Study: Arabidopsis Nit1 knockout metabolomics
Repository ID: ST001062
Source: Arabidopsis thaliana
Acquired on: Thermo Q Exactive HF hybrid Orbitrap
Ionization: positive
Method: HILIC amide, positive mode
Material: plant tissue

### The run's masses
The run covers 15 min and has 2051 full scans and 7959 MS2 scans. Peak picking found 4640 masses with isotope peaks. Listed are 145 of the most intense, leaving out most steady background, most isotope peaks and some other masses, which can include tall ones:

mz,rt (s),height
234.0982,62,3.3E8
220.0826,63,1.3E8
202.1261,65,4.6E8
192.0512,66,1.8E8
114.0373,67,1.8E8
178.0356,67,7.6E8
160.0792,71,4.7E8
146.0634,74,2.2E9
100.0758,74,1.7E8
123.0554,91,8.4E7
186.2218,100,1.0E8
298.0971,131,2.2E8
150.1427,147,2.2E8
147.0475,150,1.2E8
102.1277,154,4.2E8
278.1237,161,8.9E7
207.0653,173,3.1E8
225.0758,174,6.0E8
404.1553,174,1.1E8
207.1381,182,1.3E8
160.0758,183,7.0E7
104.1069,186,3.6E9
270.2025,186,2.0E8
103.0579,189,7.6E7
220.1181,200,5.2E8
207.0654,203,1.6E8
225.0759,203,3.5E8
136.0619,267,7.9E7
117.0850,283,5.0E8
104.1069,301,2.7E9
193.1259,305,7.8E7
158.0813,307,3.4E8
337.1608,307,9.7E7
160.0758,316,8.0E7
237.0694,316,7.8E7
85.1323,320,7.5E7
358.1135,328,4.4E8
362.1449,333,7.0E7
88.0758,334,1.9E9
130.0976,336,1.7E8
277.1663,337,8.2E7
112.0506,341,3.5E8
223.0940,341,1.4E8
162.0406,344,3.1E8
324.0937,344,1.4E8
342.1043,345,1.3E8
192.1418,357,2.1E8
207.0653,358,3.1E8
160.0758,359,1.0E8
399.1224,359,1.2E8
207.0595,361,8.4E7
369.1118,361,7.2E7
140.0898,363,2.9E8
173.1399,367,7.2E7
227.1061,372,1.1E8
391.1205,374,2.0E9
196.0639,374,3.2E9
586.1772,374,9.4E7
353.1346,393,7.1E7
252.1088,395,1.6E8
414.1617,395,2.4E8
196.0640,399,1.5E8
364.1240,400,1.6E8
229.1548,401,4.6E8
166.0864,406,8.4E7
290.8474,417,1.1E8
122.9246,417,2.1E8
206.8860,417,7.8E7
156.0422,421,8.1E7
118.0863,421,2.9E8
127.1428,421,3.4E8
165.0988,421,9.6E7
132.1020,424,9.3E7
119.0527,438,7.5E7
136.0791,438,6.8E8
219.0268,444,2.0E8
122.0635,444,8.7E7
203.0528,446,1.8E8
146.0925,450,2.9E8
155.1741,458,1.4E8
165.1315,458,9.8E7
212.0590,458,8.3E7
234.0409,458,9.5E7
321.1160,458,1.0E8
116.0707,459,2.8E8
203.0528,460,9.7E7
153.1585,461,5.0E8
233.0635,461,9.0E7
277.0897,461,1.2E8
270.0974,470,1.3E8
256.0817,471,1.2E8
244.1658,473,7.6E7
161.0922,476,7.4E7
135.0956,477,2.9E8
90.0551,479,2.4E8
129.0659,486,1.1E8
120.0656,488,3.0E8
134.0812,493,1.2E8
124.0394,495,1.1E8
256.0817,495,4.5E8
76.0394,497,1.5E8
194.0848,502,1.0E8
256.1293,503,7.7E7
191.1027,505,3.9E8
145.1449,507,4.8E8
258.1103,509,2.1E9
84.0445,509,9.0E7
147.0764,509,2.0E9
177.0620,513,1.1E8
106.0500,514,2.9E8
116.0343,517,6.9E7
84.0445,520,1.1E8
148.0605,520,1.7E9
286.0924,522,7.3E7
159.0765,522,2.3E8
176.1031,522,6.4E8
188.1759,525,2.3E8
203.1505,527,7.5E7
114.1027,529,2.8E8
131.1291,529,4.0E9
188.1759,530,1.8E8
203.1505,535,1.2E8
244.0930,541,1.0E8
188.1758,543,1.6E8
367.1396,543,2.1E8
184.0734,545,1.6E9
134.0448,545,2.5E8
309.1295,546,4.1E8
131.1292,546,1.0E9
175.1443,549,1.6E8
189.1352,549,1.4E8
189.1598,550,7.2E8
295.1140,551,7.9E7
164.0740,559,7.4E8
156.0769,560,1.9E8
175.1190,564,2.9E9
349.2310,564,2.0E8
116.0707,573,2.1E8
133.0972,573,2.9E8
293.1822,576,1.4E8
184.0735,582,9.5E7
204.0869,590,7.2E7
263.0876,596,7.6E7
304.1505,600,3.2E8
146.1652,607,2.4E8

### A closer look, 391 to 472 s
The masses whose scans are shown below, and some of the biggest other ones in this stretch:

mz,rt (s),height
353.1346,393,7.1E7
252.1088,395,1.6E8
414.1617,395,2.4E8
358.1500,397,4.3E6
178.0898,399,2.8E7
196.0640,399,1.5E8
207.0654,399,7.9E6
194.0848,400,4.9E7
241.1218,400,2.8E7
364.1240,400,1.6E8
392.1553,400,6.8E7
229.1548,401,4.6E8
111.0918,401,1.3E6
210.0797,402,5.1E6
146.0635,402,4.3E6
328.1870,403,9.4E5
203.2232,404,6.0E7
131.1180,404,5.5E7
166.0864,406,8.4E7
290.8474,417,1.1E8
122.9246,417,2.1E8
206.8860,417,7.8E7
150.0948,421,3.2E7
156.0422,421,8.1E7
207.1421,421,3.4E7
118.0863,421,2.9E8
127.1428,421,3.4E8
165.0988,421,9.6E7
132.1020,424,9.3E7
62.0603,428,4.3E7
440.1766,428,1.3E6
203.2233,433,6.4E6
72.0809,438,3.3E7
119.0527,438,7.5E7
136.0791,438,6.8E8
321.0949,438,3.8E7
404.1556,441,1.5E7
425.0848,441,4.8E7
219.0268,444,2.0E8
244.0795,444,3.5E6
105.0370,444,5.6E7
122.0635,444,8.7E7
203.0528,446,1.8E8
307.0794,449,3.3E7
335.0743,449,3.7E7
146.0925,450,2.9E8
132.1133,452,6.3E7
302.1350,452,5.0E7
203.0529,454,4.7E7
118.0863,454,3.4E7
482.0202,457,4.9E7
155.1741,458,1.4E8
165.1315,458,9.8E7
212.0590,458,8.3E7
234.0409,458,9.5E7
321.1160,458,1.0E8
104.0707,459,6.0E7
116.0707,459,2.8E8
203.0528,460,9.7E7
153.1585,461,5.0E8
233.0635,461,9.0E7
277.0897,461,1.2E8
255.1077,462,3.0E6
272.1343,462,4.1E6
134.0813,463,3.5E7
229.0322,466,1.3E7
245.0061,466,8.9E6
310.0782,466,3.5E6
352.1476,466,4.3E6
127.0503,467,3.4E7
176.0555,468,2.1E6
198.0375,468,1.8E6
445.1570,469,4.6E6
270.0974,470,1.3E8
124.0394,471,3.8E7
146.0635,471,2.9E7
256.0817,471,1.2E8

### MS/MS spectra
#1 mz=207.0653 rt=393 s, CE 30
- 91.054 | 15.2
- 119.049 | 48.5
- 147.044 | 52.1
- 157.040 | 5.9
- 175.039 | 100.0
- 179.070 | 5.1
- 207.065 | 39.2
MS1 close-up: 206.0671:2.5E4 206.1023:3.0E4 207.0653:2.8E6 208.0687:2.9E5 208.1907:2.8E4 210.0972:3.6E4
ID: Composition C11H11O4+; not identified further. Class: Cinnamic acids and derivatives.
Fragment ions:
  m/z 91.054 C7H7+
  m/z 119.049 C8H7O+
  m/z 147.044 C9H7O2+
  m/z 175.039 C10H7O3+
  m/z 179.070 C10H11O3+
  m/z 207.065 C11H11O4+ (precursor)

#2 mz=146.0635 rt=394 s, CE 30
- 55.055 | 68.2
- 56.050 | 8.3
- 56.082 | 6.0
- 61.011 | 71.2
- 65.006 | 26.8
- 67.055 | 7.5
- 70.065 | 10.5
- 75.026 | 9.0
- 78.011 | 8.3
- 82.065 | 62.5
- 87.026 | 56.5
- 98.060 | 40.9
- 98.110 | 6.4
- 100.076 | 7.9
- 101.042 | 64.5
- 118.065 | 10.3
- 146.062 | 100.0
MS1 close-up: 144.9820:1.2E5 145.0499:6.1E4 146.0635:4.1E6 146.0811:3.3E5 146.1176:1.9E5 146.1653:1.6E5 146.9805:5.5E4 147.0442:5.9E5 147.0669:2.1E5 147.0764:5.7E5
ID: Composition C6H12NOS+; not identified further. Class: Sulfoxides.
Fragment ions:
  m/z 55.055 C4H7+
  m/z 56.050 C3H6N+
  m/z 61.011 C2H5S+
  m/z 65.006 CH5OS+
  m/z 67.055 C5H7+
  m/z 70.065 C4H8N+
  m/z 75.026 C3H7S+
  m/z 82.065 C5H8N+
  m/z 87.026 C4H7S+
  m/z 98.060 C5H8NO+
  m/z 100.076 C5H10NO+
  m/z 101.042 C5H9S+
  m/z 146.062 C6H12NOS+ (precursor)

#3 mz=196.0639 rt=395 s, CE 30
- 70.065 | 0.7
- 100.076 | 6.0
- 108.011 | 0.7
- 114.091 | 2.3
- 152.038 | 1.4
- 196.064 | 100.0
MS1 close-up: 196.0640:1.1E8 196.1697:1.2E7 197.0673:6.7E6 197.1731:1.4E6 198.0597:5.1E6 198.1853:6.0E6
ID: [M+H]+ of MES (C6H13NO4S); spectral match. O=S(=O)(O)CCN1CCOCC1 No standard was run, so an isomer is possible. (Organoheterocyclic compounds > Oxazinanes).
Fragment ions:
  m/z 70.065 C4H8N+
  m/z 100.076 C5H10NO+ methylene-morpholinium
  m/z 108.011 C2H6NO2S+
  m/z 114.091 C6H12NO+
  m/z 152.038 C4H10NO3S+
  m/z 196.064 C6H14NO4S+ (precursor)

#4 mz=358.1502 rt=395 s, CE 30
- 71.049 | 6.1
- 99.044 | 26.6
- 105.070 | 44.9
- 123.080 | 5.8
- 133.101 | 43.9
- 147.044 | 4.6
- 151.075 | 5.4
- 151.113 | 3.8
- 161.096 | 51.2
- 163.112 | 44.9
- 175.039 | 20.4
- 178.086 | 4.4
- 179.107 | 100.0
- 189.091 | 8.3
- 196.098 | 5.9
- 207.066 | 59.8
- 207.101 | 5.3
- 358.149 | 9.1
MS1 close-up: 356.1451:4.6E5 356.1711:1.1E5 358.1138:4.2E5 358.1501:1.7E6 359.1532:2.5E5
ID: Ion C16H24NO8+, likely [M+NH4]+ of C16H20O8; structure open.
Fragment ions:
  m/z 71.049 C4H7O+
  m/z 99.044 C5H7O2+
  m/z 105.070 C8H9+
  m/z 123.080 C8H11O+
  m/z 133.101 C10H13+
  m/z 147.044 C9H7O2+
  m/z 151.075 C9H11O2+
  m/z 161.096 C11H13O+
  m/z 163.112 C11H15O+
  m/z 175.039 C10H7O3+
  m/z 178.086 C10H12NO2+
  m/z 179.107 C11H15O2+
  m/z 189.091 C12H13O2+
  m/z 196.098 C10H14NO3+
  m/z 207.066 C11H11O4+
  m/z 207.101 C12H15O3+
  m/z 358.149 C16H24NO8+ (precursor)

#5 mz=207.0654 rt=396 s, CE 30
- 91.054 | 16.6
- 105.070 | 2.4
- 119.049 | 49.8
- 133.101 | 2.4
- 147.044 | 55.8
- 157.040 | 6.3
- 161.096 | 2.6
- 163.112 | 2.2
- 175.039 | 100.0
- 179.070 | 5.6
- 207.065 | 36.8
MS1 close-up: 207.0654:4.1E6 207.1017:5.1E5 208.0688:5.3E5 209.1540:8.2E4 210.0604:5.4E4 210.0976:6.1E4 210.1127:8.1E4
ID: Composition C11H11O4+; not identified further. Class: Cinnamic acids and derivatives.
Fragment ions:
  m/z 91.054 C7H7+
  m/z 119.049 C8H7O+
  m/z 147.044 C9H7O2+
  m/z 175.039 C10H7O3+
  m/z 179.070 C10H11O3+
  m/z 207.065 C11H11O4+ (precursor)

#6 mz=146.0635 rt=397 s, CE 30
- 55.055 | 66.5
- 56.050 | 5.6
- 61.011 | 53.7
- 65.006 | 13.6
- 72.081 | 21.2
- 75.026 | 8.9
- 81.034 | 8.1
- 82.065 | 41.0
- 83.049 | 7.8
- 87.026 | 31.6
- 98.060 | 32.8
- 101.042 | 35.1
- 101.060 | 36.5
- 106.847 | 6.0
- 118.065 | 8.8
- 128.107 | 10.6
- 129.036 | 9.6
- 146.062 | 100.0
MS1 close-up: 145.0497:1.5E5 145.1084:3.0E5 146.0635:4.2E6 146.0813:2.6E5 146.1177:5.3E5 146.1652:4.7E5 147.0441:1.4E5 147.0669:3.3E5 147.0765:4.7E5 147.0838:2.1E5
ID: Composition C6H12NOS+; not identified further. Class: Sulfoxides.
Fragment ions:
  m/z 55.055 C4H7+
  m/z 56.050 C3H6N+
  m/z 61.011 C2H5S+
  m/z 65.006 CH5OS+
  m/z 72.081 C4H10N+
  m/z 75.026 C3H7S+
  m/z 81.034 C5H5O+
  m/z 82.065 C5H8N+
  m/z 83.049 C5H7O+
  m/z 87.026 C4H7S+
  m/z 98.060 C5H8NO+
  m/z 101.042 C5H9S+
  m/z 129.036 C6H9OS+
  m/z 146.062 C6H12NOS+ (precursor)

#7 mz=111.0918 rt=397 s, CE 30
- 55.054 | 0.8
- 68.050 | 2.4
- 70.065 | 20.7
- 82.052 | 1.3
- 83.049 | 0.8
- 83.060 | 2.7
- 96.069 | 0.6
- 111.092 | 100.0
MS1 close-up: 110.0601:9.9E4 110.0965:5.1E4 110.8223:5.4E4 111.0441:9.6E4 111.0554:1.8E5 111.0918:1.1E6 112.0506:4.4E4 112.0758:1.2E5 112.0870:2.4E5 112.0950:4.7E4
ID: Composition C6H11N2+; not identified further.
Fragment ions:
  m/z 68.050 C4H6N+
  m/z 70.065 C4H8N+
  m/z 83.060 C4H7N2+
  m/z 111.092 C6H11N2+ (precursor)

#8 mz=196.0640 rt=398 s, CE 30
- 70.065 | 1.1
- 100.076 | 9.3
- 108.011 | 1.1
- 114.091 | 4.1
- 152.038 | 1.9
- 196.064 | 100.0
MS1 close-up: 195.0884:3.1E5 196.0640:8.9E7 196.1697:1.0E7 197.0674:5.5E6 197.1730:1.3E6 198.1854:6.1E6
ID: C6H13NO4S, seen as [M+H]+. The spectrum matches MES, O=S(=O)(O)CCN1CCOCC1 (MSI level 2). Class: Organoheterocyclic compounds > Oxazinanes.
Fragment ions:
  m/z 70.065 C4H8N+
  m/z 100.076 C5H10NO+ methylene-morpholinium
  m/z 108.011 C2H6NO2S+
  m/z 114.091 C6H12NO+
  m/z 152.038 C4H10NO3S+
  m/z 196.064 C6H14NO4S+ (precursor)

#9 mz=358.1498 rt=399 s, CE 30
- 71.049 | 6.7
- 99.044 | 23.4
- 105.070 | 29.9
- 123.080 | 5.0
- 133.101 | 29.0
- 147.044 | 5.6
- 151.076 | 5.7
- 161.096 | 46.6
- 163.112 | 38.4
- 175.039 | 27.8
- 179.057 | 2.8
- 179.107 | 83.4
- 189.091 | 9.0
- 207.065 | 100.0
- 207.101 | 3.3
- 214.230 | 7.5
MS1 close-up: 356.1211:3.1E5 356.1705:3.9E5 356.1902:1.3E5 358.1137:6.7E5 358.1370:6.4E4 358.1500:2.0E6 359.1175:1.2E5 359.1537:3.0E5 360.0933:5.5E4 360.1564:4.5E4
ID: Ion C16H24NO8+, likely [M+NH4]+ of C16H20O8; structure open.
Fragment ions:
  m/z 71.049 C4H7O+
  m/z 99.044 C5H7O2+
  m/z 105.070 C8H9+
  m/z 123.080 C8H11O+
  m/z 133.101 C10H13+
  m/z 147.044 C9H7O2+
  m/z 151.076 C9H11O2+
  m/z 161.096 C11H13O+
  m/z 163.112 C11H15O+
  m/z 175.039 C10H7O3+
  m/z 179.107 C11H15O2+
  m/z 189.091 C12H13O2+
  m/z 207.065 C11H11O4+

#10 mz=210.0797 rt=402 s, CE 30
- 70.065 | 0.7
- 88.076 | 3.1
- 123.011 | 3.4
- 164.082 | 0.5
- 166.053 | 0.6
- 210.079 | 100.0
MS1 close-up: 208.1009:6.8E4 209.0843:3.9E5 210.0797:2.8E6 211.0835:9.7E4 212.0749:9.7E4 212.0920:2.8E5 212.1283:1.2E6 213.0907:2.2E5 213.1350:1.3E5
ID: Composition C7H16NO4S+; not identified further.
Fragment ions:
  m/z 70.065 C4H8N+
  m/z 88.076 C4H10NO+
  m/z 123.011 C3H7O3S+
  m/z 166.053 C5H12NO3S+
  m/z 210.079 C7H16NO4S+ (precursor)

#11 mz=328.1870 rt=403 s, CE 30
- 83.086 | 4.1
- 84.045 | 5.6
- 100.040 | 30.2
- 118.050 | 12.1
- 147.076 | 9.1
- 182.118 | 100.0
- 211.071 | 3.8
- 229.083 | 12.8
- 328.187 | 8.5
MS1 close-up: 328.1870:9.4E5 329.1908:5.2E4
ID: Ion C15H26N3O5+, likely [M+H]+ of C15H25N3O5; structure open. Class: Carboxylic acids and derivatives.
Fragment ions:
  m/z 83.086 C6H11+
  m/z 84.045 C4H6NO+
  m/z 100.040 C4H6NO2+
  m/z 118.050 C4H8NO3+
  m/z 147.076 C5H11N2O3+
  m/z 182.118 C10H16NO2+
  m/z 229.083 C9H13N2O5+
  m/z 328.187 C15H26N3O5+ (precursor)
Possible structures for C15H25N3O5 [M+H]+ (probability):
  NC(=O)CCC(NC(=O)CCC(=O)NC1CCCCC1)C(=O)O (in silico), p=22%
  not listed, p=78%

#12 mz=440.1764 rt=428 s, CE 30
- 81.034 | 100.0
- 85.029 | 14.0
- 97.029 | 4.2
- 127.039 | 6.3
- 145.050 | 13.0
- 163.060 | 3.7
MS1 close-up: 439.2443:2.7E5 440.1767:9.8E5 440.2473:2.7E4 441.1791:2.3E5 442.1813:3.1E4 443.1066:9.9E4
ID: Ion C17H30NO12+, likely [M+NH4]+ of C17H26O12; structure open. Class: Organooxygen compounds.
Fragment ions:
  m/z 81.034 C5H5O+
  m/z 85.029 C4H5O2+
  m/z 97.029 C5H5O2+
  m/z 127.039 C6H7O3+
  m/z 145.050 C6H9O4+

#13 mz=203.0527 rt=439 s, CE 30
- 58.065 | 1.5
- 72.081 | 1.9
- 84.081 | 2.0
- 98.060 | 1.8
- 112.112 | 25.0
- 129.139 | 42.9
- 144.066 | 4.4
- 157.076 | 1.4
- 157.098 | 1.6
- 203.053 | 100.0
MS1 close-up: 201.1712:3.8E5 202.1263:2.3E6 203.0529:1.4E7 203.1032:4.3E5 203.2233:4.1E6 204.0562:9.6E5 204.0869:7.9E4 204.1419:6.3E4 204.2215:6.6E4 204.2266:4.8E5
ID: Tentative composition C6H12NaO6+. This scan alone may not settle the call.

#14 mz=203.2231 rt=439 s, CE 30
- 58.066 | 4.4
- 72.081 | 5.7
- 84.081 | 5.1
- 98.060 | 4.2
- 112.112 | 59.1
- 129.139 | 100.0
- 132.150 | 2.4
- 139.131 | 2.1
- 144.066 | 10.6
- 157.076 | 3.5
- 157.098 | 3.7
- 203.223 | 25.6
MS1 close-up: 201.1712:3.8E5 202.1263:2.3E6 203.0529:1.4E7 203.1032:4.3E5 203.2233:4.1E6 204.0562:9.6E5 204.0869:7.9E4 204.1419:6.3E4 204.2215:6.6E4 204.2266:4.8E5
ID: Ion C10H27N4+, likely [M+H]+ of C10H26N4; structure open. Class: Organonitrogen compounds. The spectrum may be mixed.
Fragment ions:
  m/z 58.066 C3H8N+
  m/z 72.081 C4H10N+
  m/z 84.081 C5H10N+
  m/z 129.139 C7H17N2+
  m/z 203.223 C10H27N4+ (precursor)

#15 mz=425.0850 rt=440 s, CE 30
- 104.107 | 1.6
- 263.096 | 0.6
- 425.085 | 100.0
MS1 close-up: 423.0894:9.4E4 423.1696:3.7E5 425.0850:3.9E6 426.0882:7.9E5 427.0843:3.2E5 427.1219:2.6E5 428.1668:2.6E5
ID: Composition C17H22KO10+; not identified further. Another ion of the same compound would help confirm this.

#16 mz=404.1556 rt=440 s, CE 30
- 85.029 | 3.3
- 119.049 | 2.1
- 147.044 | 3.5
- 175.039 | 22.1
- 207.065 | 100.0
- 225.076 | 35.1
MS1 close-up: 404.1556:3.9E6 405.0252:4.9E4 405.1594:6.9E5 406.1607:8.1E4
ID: [M+NH4]+ of C17H22O10; a weak lead is Sinapic acid O-glucoside, COc1cc(C=CC(=O)O)cc(OC)c1OC1OC(CO)C(O)C(O)C1O or something close to it. Class: Organooxygen compounds.
Fragment ions:
  m/z 175.039 C10H7O3+
  m/z 207.065 C11H11O4+
  m/z 225.076 C11H13O5+
Possible structures for C17H22O10 [M+NH4]+ (probability):
  Sinapic acid O-glucoside, COc1cc(C=CC(=O)O)cc(OC)c1OC1OC(CO)C(O)C(O)C1O, p=26%
  Sinapoylhexoside, COc1cc(C=CC(=O)OC2OC(CO)C(O)C(O)C2O)cc(OC)c1O, p=26%
  not listed, p=48%

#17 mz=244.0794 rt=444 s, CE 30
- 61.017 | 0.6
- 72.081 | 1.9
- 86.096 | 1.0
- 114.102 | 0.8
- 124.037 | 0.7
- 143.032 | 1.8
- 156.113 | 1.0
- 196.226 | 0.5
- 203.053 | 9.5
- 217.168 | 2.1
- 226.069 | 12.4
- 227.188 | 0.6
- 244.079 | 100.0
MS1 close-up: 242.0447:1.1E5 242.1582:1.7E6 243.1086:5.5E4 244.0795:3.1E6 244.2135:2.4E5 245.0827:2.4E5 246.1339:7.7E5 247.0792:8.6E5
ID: Ion C8H15NNaO6+, likely [M+Na]+ of C8H15NO6; structure open. Class: Organooxygen compounds.
Fragment ions:
  m/z 72.081 C4H10N+
  m/z 86.096 C5H12N+
  m/z 124.037 C4H7NNaO2+
  m/z 143.032 C4H8NaO4+
  m/z 203.053 C6H12NaO6+
  m/z 226.069 C8H13NNaO5+
  m/z 244.079 C8H15NNaO6+ (precursor)
Possible structures for C8H15NO6 [M+Na]+ (probability):
  N#CCC(O)C(O)C(O)C(O)C(O)CO (in silico), p=15%
  N-Acetyl-D-Mannosamine, CC(=O)NC(C=O)C(O)C(O)C(O)CO, p=13%
  N-acetylglucosamine, CC(=O)NC1C(O)OC(CO)C(O)C1O, p=6%
  not listed, p=66%

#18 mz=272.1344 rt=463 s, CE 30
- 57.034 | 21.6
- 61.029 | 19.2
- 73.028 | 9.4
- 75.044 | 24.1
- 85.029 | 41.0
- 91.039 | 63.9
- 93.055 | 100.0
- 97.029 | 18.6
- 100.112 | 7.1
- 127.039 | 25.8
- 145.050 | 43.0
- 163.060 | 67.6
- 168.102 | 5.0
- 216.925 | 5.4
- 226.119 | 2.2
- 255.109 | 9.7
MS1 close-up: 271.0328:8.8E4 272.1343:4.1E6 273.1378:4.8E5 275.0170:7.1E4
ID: [M+NH4]+ of C9H18O8; a weak lead is 2-(alpha-galactosyl)glycerol, OCC(CO)OC1OC(CO)C(O)C(O)C1O or something close to it. Class: Glycerolipids.
Fragment ions:
  m/z 57.034 C3H5O+
  m/z 61.029 C2H5O2+
  m/z 73.028 C3H5O2+
  m/z 75.044 C3H7O2+
  m/z 85.029 C4H5O2+
  m/z 91.039 C3H7O3+
  m/z 93.055 C3H9O3+
  m/z 97.029 C5H5O2+
  m/z 127.039 C6H7O3+
  m/z 145.050 C6H9O4+
  m/z 163.060 C6H11O5+

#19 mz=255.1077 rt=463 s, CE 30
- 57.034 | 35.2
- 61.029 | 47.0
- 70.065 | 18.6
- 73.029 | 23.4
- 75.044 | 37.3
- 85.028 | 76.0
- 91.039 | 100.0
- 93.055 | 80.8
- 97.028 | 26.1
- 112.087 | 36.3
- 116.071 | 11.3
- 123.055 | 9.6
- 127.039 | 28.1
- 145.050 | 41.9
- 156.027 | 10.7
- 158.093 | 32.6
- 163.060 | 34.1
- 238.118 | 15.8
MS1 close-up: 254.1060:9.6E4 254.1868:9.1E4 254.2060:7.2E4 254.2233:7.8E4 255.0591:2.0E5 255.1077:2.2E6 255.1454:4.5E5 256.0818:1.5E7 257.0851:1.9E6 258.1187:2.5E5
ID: Comes out with scan 18, and together they fit one molecule, C9H18O8, as [M+NH4]+ there and [M+H]+ here. Going by this scan only: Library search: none. Formula: undetermined. Precursor loses C6H10O5 to 93.055, C6H12O6 to 75.044. Small ions: 163.060 C6H11O5+, 158.093 C6H12N3O2+, 123.055 C6H7N2O+, 116.071 C5H10NO2+, 112.087 C5H10N3+, 93.055 C3H9O3+, 91.039 C3H7O3+, 75.044 C3H7O2+, 73.029 C3H5O2+, 70.065 C4H8N+, 61.029 C2H5O2+, 57.034 C3H5O+. Commonly read as 163.060 (hexose oxonium), 70.065 (proline immonium), though other structures fit.

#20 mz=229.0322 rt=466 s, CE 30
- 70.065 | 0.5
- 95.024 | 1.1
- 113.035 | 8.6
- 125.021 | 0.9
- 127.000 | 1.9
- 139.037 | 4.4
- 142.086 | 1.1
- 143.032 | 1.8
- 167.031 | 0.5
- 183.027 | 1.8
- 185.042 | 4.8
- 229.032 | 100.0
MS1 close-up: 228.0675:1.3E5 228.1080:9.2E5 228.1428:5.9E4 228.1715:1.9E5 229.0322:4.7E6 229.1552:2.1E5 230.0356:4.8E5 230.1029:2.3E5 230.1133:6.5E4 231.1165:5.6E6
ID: Ion C7H10NaO7+, likely [M+Na]+ of C7H10O7; structure open.
Fragment ions:
  m/z 125.021 C4H6NaO3+
  m/z 127.000 C3H4NaO4+
  m/z 139.037 C5H8NaO3+
  m/z 143.032 C4H8NaO4+
  m/z 167.031 C6H8NaO4+
  m/z 183.027 C6H8NaO5+
  m/z 185.042 C6H10NaO5+
  m/z 229.032 C7H10NaO7+ (precursor)
Possible structures for C7H10O7 [M+Na]+ (probability):
  O=C(O)CC(=O)OCCC(O)C(=O)O (in silico), p=13%
  not listed, p=87%

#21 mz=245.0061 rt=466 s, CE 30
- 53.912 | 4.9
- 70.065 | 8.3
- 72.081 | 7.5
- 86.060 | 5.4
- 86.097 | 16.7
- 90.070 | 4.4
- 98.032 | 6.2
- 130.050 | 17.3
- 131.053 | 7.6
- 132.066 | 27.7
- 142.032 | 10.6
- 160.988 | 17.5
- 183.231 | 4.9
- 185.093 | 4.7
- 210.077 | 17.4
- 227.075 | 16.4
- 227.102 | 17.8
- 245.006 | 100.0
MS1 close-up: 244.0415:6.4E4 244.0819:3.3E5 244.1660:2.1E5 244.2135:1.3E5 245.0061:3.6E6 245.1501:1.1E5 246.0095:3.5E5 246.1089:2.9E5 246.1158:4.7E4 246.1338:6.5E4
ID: Appears at about the same time as scan 20, and the two masses fit one molecule, C7H10O7, as [M+Na]+ there and [M+K]+ here. Going by this scan only: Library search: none. Formula: undetermined.

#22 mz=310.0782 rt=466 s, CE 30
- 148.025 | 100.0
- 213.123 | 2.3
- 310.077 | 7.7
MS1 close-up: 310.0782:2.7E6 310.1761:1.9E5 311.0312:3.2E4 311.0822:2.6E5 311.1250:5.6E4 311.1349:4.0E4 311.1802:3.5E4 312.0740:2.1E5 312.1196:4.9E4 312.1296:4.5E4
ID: Tentative composition C11H20NO5S2+.
Fragment ions:
  m/z 148.025 C5H10NS2+
  m/z 310.077 C11H20NO5S2+ (precursor)
Possible structures for C11H19NO5S2 [M+H]+ (probability):
  CSC=CCC(=N)SC1OC(CO)C(O)C(O)C1O (in silico), p=12%
  not listed, p=88%

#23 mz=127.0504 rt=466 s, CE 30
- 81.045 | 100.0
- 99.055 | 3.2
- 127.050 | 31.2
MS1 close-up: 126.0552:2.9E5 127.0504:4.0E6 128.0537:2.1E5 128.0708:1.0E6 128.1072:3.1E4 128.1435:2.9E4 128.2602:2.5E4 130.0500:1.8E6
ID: [M+H]+ of C5H6N2O2, probably 4-imidazoleacetic acid, O=C(O)Cc1cnc[nH]1. Class: Azoles.
Fragment ions:
  m/z 81.045 C4H5N2+
  m/z 127.050 C5H7N2O2+ (precursor)
Possible structures for C5H6N2O2 [M+H]+ (probability):
  4-imidazoleacetic acid, O=C(O)Cc1cnc[nH]1, p=79%
  not listed, p=21%

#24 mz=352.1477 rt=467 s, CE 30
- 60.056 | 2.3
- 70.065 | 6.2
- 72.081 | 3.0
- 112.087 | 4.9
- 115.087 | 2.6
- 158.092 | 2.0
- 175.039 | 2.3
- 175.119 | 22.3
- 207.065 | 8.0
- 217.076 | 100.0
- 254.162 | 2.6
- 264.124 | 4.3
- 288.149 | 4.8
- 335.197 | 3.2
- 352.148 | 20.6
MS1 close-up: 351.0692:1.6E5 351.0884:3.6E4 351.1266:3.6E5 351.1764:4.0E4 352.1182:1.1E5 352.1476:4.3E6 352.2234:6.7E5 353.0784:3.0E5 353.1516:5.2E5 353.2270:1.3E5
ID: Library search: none. Ranked ion formulas (unconfirmed): C20H22N3OS+ 0.16. Small ions: 70.065 C4H8N+.

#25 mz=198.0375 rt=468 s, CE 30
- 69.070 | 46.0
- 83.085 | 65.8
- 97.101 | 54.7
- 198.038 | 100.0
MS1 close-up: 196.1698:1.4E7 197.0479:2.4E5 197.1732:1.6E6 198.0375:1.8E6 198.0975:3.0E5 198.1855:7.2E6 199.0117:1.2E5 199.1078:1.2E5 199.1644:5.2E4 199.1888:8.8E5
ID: Composition C6H9NNaO5+; not identified further. Another ion of the same compound would help confirm this. The spectrum may be mixed.

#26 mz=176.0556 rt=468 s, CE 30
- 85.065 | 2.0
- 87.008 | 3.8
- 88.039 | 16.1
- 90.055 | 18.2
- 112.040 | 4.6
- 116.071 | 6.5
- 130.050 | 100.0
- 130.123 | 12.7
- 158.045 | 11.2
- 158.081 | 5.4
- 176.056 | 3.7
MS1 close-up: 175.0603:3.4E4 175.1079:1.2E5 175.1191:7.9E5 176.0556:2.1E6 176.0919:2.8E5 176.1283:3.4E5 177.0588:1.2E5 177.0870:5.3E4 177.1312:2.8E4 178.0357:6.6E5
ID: Tentatively Alanine, N-(carboxyacetyl)-, CC(NC(=O)CC(=O)O)C(=O)O (C6H9NO5, [M+H]+). Class: Carboxylic acids and derivatives.
Fragment ions:
  m/z 88.039 C3H6NO2+
  m/z 90.055 C3H8NO2+
  m/z 112.040 C5H6NO2+
  m/z 130.050 C5H8NO3+
  m/z 158.045 C6H8NO4+
  m/z 176.056 C6H10NO5+ (precursor)
Possible structures for C6H9NO5 [M+H]+ (probability):
  Alanine, N-(carboxyacetyl)-, CC(NC(=O)CC(=O)O)C(=O)O, p=64%
  3-hydroxy-2-(2-oxopropanoylamino)propanoic acid, CC(=O)C(=O)NC(CO)C(=O)O, p=5%
  not listed, p=31%

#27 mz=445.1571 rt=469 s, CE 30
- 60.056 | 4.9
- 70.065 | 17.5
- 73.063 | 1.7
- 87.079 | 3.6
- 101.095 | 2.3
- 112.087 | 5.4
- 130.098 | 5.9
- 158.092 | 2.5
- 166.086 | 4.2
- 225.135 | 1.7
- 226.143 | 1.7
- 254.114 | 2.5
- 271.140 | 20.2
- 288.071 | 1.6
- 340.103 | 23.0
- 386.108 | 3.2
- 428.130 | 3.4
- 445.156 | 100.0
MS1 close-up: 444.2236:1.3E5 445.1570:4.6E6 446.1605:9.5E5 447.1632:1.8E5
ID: Tentative composition C17H25N4O10+. Class: Carboxylic acids and derivatives.
Fragment ions:
  m/z 70.065 C4H8N+
  m/z 112.087 C5H10N3+
  m/z 130.098 C5H12N3O+
  m/z 158.092 C6H12N3O2+
  m/z 166.086 C9H12NO2+
  m/z 225.135 C10H17N4O2+
  m/z 254.114 C11H16N3O4+
  m/z 271.140 C11H19N4O4+
  m/z 288.071 C11H14NO8+
  m/z 340.103 C15H18NO8+
  m/z 386.108 C16H20NO10+
  m/z 428.130 C17H22N3O10+
  m/z 445.156 C17H25N4O10+ (precursor)

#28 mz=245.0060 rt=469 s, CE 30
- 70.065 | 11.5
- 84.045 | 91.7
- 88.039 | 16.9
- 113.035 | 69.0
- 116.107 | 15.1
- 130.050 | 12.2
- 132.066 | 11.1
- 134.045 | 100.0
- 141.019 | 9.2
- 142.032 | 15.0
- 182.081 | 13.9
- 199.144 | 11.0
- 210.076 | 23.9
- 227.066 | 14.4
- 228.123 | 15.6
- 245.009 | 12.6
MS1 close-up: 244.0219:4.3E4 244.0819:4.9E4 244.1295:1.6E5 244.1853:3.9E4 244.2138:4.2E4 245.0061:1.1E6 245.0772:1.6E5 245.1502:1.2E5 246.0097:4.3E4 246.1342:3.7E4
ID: Appears at about the same time as scan 20, and together they fit one molecule, C7H10O7, as [M+Na]+ there and [M+K]+ here. Going by this scan only: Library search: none. Formula: undetermined. Small ions: 141.019 C6H5O4+, 113.035 C4H5N2O2+, 88.039 C3H6NO2+, 84.045 C4H6NO+. Commonly read as 84.045 (glutamate or glutamine fragment), though other structures fit.

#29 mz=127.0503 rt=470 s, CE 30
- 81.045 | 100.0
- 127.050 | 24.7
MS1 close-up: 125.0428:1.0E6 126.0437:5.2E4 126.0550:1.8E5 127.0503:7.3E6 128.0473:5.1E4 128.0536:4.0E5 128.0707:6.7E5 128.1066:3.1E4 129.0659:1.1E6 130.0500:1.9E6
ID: [M+H]+ of C5H6N2O2, probably 4-imidazoleacetic acid, O=C(O)Cc1cnc[nH]1. Class: Azoles.
Fragment ions:
  m/z 81.045 C4H5N2+
  m/z 127.050 C5H7N2O2+ (precursor)
Possible structures for C5H6N2O2 [M+H]+ (probability):
  4-imidazoleacetic acid, O=C(O)Cc1cnc[nH]1, p=79%
  not listed, p=21%

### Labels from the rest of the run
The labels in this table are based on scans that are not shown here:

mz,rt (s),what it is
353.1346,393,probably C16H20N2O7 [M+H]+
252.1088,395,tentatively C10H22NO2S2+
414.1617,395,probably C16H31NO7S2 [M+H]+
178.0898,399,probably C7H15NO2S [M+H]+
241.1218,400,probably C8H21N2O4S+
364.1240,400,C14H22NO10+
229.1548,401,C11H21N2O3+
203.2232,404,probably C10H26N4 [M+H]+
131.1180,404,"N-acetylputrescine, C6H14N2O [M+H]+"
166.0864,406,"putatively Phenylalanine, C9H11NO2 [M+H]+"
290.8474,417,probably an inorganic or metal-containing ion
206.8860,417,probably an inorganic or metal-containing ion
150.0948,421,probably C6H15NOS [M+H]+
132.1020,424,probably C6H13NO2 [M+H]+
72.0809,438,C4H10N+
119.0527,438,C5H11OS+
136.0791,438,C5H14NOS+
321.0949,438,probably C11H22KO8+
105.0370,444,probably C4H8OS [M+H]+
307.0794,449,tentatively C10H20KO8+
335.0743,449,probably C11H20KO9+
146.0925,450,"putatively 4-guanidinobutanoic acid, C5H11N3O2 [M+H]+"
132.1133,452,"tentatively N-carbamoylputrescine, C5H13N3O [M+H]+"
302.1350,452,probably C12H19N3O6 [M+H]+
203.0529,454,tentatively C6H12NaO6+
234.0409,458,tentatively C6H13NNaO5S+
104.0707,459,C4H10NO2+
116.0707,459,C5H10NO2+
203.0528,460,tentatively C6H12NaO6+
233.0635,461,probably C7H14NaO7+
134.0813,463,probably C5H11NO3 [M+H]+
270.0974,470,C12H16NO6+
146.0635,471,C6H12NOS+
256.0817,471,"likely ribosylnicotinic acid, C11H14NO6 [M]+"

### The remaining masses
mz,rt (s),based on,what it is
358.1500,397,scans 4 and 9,probably C16H20O8 [M+NH4]+
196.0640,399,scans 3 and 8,"putatively MES, C6H13NO4S [M+H]+, usually a lab contaminant"
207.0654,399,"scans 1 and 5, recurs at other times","C11H11O4+ (perhaps background, or a peak's tail)"
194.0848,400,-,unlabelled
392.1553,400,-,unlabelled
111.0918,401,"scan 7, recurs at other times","C6H11N2+ (perhaps background, or a peak's tail)"
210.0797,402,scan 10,C7H16NO4S+
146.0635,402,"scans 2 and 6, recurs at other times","C6H12NOS+ (perhaps background, or a peak's tail)"
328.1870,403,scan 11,probably C15H25N3O5 [M+H]+
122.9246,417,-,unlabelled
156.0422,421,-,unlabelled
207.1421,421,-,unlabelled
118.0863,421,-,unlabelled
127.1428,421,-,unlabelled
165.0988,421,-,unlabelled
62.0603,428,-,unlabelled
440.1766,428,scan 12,probably C17H26O12 [M+NH4]+
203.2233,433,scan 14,probably C10H26N4 [M+H]+ (the spectrum may be mixed)
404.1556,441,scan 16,"tentatively Sinapic acid O-glucoside or an isomer, C17H22O10 [M+NH4]+"
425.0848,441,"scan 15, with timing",probably [M+K]+ of the molecule that gives 404.1556 (tentatively Sinapic acid O-glucoside or an isomer)
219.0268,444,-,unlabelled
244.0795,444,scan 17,probably C8H15NO6 [M+Na]+
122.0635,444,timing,probably [M+NH4]+ of the molecule that gives 105.0370 (C4H8OS)
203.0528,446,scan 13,tentatively C6H12NaO6+
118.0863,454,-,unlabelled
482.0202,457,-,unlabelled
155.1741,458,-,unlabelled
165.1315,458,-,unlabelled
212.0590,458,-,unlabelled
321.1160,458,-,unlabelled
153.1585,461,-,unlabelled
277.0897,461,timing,probably [M+Na]+ of the molecule that gives 272.1343 (tentatively 2-(alpha-galactosyl)glycerol or an isomer)
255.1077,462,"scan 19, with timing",probably [M+H]+ of the molecule that gives 272.1343 (tentatively 2-(alpha-galactosyl)glycerol or an isomer)
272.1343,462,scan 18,"tentatively 2-(alpha-galactosyl)glycerol or an isomer, C9H18O8 [M+NH4]+"
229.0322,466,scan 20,probably C7H10O7 [M+Na]+
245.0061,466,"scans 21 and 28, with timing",probably [M+K]+ of the molecule that gives 229.0322 (C7H10O7)
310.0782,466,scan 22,tentatively C11H20NO5S2+
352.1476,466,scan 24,unlabelled
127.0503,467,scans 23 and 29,"likely 4-imidazoleacetic acid, C5H6N2O2 [M+H]+"
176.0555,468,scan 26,"tentatively Alanine, N-(carboxyacetyl)-, C6H9NO5 [M+H]+"
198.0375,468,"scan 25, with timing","probably [M+Na]+ of the molecule that gives 176.0555 (tentatively Alanine, N-(carboxyacetyl)-)"
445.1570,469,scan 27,tentatively C17H25N4O10+
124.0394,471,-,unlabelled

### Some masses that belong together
- At 441 s, 2 masses probably come from one molecule, tentatively Sinapic acid O-glucoside or an isomer (C17H22O10): 404.1556 [M+NH4]+ and 425.0848 [M+K]+.
- At 444 s, 2 masses probably come from one molecule, C4H8OS: 105.0370 [M+H]+ and 122.0635 [M+NH4]+.
- At 462 s, 3 masses probably come from one molecule, tentatively 2-(alpha-galactosyl)glycerol or an isomer (C9H18O8): 272.1343 [M+NH4]+, 255.1077 [M+H]+ and 277.0897 [M+Na]+.
- At 466 s, 2 masses probably come from one molecule, C7H10O7: 229.0322 [M+Na]+ and 245.0061 [M+K]+.
- At 468 s, 2 masses probably come from one molecule, tentatively Alanine, N-(carboxyacetyl)- (C6H9NO5): 176.0555 [M+H]+ and 198.0375 [M+Na]+.